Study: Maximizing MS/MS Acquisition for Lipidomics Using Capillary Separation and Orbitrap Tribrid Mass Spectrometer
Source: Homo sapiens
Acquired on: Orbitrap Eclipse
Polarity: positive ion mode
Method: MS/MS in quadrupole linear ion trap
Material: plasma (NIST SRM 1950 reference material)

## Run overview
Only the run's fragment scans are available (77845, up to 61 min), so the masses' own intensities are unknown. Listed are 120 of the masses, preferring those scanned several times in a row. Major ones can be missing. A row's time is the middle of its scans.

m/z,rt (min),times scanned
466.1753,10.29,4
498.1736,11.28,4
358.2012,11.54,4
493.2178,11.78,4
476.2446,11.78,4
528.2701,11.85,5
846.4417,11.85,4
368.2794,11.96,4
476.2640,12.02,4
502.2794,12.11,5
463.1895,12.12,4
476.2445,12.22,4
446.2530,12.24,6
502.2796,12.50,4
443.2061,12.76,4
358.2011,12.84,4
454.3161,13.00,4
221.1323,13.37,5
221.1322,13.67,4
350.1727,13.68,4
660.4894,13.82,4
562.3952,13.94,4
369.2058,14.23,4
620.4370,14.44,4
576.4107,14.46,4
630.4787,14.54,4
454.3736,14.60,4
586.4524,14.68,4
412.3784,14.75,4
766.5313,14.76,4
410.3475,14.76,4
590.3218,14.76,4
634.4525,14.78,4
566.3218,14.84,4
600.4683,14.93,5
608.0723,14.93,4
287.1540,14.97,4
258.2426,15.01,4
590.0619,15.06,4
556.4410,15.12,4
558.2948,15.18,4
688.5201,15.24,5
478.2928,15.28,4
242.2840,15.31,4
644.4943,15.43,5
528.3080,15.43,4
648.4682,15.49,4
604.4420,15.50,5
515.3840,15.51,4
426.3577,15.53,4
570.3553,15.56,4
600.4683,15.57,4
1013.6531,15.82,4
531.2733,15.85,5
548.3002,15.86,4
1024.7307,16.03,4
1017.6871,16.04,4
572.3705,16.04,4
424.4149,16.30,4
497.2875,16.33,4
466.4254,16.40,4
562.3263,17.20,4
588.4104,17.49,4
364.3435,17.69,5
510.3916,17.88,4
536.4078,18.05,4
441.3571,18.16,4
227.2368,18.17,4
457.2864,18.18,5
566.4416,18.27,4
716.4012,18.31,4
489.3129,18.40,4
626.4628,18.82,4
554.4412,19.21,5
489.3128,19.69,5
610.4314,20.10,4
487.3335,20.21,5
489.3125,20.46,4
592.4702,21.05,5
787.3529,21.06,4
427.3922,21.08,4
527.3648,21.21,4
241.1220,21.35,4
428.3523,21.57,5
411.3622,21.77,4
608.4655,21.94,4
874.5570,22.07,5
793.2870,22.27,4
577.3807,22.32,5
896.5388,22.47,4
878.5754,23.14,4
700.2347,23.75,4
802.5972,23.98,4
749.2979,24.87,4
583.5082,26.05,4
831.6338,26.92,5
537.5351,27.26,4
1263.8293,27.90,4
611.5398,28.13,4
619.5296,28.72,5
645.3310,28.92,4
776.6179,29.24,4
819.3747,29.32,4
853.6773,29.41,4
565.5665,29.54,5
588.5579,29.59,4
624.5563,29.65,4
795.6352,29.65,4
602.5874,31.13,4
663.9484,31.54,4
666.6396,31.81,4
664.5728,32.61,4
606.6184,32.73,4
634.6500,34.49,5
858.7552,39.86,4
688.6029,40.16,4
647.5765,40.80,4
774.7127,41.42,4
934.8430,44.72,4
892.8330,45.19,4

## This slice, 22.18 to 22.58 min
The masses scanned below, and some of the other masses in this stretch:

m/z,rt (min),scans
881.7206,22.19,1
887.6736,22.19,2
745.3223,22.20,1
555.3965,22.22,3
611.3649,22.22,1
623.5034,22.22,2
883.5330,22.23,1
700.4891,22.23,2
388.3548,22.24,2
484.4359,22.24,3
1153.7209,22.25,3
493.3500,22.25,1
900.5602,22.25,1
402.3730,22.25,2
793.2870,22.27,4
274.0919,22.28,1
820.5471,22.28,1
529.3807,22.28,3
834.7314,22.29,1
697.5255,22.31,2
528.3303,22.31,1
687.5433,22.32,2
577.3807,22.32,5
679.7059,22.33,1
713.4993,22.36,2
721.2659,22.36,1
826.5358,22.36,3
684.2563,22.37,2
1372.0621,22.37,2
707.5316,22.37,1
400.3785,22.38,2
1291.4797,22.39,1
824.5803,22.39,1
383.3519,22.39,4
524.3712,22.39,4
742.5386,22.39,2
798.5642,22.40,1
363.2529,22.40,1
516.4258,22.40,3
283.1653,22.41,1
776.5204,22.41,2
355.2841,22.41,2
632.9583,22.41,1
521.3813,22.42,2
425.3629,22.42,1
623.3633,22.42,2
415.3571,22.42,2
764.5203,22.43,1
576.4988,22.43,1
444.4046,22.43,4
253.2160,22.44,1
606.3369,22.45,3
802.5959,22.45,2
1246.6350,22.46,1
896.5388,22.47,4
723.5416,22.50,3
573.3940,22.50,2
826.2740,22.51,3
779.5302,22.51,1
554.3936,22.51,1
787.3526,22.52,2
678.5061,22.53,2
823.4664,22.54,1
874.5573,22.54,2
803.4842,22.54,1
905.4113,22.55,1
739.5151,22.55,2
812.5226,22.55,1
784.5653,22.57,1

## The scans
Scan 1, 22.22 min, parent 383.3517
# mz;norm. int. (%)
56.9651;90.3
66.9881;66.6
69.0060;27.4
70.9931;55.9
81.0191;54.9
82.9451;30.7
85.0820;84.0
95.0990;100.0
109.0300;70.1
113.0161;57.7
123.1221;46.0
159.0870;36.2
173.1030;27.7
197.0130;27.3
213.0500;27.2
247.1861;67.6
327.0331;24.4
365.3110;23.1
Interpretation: Ion formula C24H47O3+; adduct and structure open. A better scan would help confirm this.

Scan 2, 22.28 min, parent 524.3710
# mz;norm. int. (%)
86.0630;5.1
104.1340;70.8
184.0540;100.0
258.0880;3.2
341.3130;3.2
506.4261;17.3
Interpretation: Ion formula C26H55NO7P+; adduct and structure open. A better scan would help confirm this.

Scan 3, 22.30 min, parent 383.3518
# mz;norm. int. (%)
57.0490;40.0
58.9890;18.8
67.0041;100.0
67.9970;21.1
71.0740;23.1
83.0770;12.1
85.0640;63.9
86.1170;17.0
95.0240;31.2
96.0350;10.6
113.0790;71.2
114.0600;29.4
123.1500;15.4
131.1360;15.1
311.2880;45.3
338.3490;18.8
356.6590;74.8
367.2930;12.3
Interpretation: Ion formula probably C24H47O3+. Much of the strong signal is not assigned to this ion.

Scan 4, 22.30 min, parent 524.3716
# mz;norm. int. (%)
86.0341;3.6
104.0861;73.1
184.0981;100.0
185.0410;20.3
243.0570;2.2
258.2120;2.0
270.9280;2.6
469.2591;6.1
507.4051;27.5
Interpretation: Ion formula C26H55NO7P+; adduct and structure open. A better scan would help confirm this. Much of the strong signal is not assigned to this ion.

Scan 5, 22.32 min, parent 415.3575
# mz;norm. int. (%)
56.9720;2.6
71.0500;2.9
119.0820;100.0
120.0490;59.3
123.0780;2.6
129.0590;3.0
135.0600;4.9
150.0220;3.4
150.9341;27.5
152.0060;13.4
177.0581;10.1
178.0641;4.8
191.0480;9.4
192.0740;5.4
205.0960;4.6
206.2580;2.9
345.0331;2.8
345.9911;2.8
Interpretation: Ion formula C28H47O2+; adduct and structure open. A better scan would help confirm this. Much of the strong signal is not assigned to this ion.

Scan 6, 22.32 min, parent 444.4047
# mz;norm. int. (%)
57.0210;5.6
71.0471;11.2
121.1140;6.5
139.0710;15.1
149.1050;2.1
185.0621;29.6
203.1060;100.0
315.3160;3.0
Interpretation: Ion formula probably C26H54NO4+.

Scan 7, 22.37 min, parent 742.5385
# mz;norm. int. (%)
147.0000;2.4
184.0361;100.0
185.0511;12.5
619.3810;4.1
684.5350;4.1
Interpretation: C41H77NO8P+; most likely C41H76NO8P as [M+H]+. No structure assigned. Class: Glycerophospholipids.
Peak assignments:
  184.0361 = C4H11NO5P+

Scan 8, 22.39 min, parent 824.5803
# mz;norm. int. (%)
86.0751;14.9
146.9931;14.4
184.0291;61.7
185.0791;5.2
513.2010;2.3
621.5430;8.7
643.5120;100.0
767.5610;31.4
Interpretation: Ion formula probably C46H83NO9P+. A better scan would help confirm this.

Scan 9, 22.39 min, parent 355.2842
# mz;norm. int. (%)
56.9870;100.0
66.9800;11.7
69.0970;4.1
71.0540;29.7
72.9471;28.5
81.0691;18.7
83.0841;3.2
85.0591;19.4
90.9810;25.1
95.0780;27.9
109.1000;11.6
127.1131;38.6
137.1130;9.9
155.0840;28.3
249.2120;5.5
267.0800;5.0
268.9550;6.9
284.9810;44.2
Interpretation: Ion formula probably C21H39O4+. Much of the strong signal is not assigned to this ion.

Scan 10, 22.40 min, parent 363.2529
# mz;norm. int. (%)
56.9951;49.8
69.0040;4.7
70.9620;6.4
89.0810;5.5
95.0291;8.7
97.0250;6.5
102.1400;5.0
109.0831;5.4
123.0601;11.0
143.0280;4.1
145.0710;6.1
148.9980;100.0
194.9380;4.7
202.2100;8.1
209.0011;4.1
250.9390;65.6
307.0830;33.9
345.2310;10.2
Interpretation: Ion formula probably C22H35O4+. Much of the strong signal is not assigned to this ion.

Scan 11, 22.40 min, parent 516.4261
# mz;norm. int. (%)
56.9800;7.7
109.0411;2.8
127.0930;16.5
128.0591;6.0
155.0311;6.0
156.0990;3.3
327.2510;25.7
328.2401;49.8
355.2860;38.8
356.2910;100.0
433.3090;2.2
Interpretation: C29H58NO6+; most likely C29H54O6 as [M+NH4]+. No structure assigned. Class: Glycerolipids. A better scan would help confirm this.
Peak assignments:
  327.2510 = C19H35O4+

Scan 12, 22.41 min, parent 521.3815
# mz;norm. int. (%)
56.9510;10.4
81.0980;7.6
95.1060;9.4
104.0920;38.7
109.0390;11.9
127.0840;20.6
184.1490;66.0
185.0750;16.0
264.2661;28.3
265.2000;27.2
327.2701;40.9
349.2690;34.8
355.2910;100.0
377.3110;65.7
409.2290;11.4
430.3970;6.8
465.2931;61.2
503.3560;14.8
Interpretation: Comes out with scan 11, and the two masses fit one molecule, C29H54O6, as [M+NH4]+ there and [M+Na]+ here. The ion is then C29H54NaO6+.

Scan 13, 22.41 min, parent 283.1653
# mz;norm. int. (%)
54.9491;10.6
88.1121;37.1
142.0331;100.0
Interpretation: Ion formula probably C14H23N2O4+. A better scan would help confirm this. Much of the strong signal is not assigned to this ion.

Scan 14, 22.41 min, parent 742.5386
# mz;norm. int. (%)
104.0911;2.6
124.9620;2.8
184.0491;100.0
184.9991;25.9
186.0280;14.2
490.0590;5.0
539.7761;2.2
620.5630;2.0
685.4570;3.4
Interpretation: Ion formula probably C41H77NO8P+. Class: Glycerophospholipids. A better scan would help confirm this.
Peak assignments:
  184.9991 = C7H6O4P+

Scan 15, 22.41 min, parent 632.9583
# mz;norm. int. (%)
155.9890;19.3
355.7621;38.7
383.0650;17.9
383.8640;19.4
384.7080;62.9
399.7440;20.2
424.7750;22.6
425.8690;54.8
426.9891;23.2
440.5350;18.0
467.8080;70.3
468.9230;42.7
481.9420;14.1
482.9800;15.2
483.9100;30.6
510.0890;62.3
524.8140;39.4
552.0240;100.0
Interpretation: Reads as inorganic or metal-containing ion.

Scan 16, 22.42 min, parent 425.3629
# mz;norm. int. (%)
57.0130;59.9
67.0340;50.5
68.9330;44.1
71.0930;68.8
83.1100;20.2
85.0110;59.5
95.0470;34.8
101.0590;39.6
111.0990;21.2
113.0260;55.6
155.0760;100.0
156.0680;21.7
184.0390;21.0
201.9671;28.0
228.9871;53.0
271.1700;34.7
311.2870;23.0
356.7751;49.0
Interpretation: Unknown.

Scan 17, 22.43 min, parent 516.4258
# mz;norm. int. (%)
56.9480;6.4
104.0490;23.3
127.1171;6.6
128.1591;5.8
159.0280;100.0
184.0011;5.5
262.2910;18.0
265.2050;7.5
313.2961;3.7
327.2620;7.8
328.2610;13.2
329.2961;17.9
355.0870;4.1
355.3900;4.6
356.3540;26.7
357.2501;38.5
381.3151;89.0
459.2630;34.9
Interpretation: Ion formula probably C29H58NO6+.

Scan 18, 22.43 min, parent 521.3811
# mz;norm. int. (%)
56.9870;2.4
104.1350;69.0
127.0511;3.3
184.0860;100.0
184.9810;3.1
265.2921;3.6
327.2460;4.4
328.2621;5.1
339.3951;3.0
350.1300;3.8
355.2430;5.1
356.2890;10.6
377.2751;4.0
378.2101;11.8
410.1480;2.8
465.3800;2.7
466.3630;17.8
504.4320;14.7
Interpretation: Comes out with scan 11, and together they fit one molecule, C29H54O6, as [M+NH4]+ there and [M+Na]+ here. The ion is then C29H54NaO6+.

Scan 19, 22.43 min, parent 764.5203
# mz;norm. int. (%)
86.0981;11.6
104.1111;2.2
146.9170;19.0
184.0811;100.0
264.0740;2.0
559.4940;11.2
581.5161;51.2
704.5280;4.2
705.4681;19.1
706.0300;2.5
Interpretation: Ion formula probably C41H76NNaO8P+.

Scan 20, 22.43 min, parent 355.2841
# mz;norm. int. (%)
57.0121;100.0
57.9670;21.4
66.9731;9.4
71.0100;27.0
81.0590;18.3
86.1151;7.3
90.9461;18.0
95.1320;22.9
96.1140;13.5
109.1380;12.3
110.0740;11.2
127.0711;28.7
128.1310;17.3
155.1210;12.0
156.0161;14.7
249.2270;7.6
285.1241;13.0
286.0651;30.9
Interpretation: Ion formula probably C21H39O4+. A better scan would help confirm this. Much of the strong signal is not assigned to this ion.

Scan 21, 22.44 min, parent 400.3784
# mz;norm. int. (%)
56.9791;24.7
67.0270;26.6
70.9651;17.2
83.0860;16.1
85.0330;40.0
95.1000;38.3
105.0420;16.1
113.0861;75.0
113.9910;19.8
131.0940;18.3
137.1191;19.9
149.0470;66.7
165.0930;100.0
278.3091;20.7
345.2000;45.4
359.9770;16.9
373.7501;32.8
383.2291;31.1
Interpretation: Ion formula probably C24H50NO3+. Much of the strong signal is not assigned to this ion.

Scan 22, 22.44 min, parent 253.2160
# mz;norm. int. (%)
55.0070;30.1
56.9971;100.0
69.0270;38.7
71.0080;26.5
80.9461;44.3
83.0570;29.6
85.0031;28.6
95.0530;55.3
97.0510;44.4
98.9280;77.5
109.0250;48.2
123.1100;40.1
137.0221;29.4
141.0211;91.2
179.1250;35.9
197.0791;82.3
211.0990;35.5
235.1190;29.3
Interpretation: Ion formula probably C16H29O2+. Much of the strong signal is not assigned to this ion.

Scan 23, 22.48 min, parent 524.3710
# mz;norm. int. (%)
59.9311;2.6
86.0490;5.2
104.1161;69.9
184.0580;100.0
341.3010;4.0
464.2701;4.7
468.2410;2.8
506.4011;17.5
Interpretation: Ion formula probably C26H55NO7P+. A better scan would help confirm this.

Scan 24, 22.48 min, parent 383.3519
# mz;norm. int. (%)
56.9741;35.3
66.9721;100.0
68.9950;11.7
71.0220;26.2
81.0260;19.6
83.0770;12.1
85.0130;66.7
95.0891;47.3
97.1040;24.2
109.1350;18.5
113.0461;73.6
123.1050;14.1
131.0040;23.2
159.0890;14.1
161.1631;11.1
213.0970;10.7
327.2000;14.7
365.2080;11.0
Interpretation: No annotation.

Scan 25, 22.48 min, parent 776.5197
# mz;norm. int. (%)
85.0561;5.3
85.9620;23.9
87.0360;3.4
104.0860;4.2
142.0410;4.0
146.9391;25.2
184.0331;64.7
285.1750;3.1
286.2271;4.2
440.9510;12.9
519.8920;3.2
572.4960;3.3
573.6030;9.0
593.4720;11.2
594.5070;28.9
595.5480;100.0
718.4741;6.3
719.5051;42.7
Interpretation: Ion formula probably C42H76NNaO8P+. A better scan would help confirm this.

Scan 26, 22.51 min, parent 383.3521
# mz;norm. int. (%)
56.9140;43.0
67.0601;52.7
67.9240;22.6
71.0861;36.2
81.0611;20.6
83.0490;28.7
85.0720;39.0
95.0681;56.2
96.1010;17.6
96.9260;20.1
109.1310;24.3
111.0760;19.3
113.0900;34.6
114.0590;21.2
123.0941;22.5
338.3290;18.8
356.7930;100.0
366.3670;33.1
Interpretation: Ion formula C24H47O3+; adduct and structure open. A better scan would help confirm this. Much of the strong signal is not assigned to this ion.

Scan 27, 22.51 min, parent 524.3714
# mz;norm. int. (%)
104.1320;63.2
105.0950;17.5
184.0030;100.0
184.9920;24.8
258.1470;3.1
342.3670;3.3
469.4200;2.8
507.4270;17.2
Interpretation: Ion formula C26H55NO7P+; adduct and structure open. Much of the strong signal is not assigned to this ion.

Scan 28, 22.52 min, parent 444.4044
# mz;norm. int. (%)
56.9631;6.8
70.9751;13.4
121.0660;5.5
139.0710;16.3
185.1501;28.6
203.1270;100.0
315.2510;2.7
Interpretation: Ion formula probably C26H54NO4+.
Ranked candidates for C26H50O4 [M+NH4]+:
  10-O-octan-2-yl 1-O-octyl decanedioate, CCCCCCCCOC(=O)CCCCCCCCC(=O)OC(C)CCCCCC, p=0.16
  Dioctyl sebacate, CCCCCCCCOC(=O)CCCCCCCCC(=O)OCCCCCCCC, p=0.09
  10-O-decan-2-yl 1-O-hexyl decanedioate, CCCCCCCCC(C)OC(=O)CCCCCCCCC(=O)OCCCCCC, p=0.06
  dioctan-2-yl decanedioate, CCCCCCC(C)OC(=O)CCCCCCCCC(=O)OC(C)CCCCCC, p=0.05
  1-O-decyl 10-O-hexan-2-yl decanedioate, CCCCCCCCCCOC(=O)CCCCCCCCC(=O)OC(C)CCCC, p=0.04
  not listed, p=0.60
Peak assignments:
  203.1270 = C10H19O4+

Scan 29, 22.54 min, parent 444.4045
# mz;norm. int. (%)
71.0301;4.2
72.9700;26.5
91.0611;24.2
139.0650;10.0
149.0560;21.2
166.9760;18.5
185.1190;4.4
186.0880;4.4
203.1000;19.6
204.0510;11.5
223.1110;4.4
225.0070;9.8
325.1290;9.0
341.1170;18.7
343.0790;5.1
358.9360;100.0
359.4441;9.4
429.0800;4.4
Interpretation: Ion formula probably C26H54NO4+. Much of the strong signal is not assigned to this ion.

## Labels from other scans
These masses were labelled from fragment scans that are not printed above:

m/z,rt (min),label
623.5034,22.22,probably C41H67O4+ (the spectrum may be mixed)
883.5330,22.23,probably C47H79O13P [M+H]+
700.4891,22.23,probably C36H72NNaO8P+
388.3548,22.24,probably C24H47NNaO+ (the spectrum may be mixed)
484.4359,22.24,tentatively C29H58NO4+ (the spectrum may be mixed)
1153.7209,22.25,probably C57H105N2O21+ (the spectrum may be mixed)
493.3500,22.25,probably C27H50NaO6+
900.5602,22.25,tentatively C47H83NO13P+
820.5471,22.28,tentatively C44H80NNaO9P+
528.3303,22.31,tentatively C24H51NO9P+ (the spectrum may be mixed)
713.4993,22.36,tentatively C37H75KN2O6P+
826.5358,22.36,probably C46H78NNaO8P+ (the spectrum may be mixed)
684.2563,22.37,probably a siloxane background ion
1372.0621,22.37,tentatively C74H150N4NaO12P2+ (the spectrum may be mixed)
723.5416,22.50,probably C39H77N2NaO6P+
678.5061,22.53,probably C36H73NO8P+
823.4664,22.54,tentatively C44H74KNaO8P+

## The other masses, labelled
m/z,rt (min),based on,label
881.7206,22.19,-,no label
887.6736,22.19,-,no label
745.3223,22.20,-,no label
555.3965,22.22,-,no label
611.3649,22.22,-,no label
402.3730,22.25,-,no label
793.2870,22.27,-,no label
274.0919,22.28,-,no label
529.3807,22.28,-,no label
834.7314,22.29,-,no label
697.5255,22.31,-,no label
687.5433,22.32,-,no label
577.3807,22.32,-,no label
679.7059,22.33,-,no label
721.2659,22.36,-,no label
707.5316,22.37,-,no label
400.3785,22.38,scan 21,tentatively C24H50NO3+ (the spectrum may be mixed)
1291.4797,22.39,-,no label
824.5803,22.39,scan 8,tentatively C46H83NO9P+
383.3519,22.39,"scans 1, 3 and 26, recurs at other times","probably C24H47O3+ (perhaps background, or a peak's tail)"
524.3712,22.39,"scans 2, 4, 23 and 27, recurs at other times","probably C26H55NO7P+ (perhaps background, or a peak's tail)"
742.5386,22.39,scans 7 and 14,probably C41H76NO8P [M+H]+
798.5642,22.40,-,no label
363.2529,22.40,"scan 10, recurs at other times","tentatively C22H35O4+ (the spectrum may be mixed) (perhaps background, or a peak's tail)"
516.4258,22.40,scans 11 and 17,probably C29H54O6 [M+NH4]+
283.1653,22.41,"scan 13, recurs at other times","tentatively C14H23N2O4+ (the spectrum may be mixed) (perhaps background, or a peak's tail)"
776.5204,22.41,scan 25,tentatively C42H76NNaO8P+
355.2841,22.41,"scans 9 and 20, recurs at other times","tentatively C21H39O4+ (the spectrum may be mixed) (perhaps background, or a peak's tail)"
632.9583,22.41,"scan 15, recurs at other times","probably an inorganic or metal-containing ion (perhaps background, or a peak's tail)"
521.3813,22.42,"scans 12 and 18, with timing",probably [M+Na]+ of the molecule that gives 516.4258 (C29H54O6)
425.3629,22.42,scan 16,no label
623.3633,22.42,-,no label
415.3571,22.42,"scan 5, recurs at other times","probably C28H47O2+ (the spectrum may be mixed) (perhaps background, or a peak's tail)"
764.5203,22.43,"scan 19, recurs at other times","tentatively C41H76NNaO8P+ (perhaps background, or a peak's tail)"
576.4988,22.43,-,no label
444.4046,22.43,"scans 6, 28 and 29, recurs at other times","tentatively C26H54NO4+ (perhaps background, or a peak's tail)"
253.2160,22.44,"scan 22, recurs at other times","tentatively C16H29O2+ (the spectrum may be mixed) (perhaps background, or a peak's tail)"
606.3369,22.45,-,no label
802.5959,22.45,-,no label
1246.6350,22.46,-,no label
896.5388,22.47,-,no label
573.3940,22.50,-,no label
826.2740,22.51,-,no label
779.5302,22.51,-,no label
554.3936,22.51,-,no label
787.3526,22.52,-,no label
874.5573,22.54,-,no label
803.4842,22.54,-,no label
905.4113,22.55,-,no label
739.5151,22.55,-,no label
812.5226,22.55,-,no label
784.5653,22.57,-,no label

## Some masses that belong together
- At 22.40 min, 2 masses probably come from one molecule, C29H54O6: 516.4258 [M+NH4]+ and 521.3813 [M+Na]+.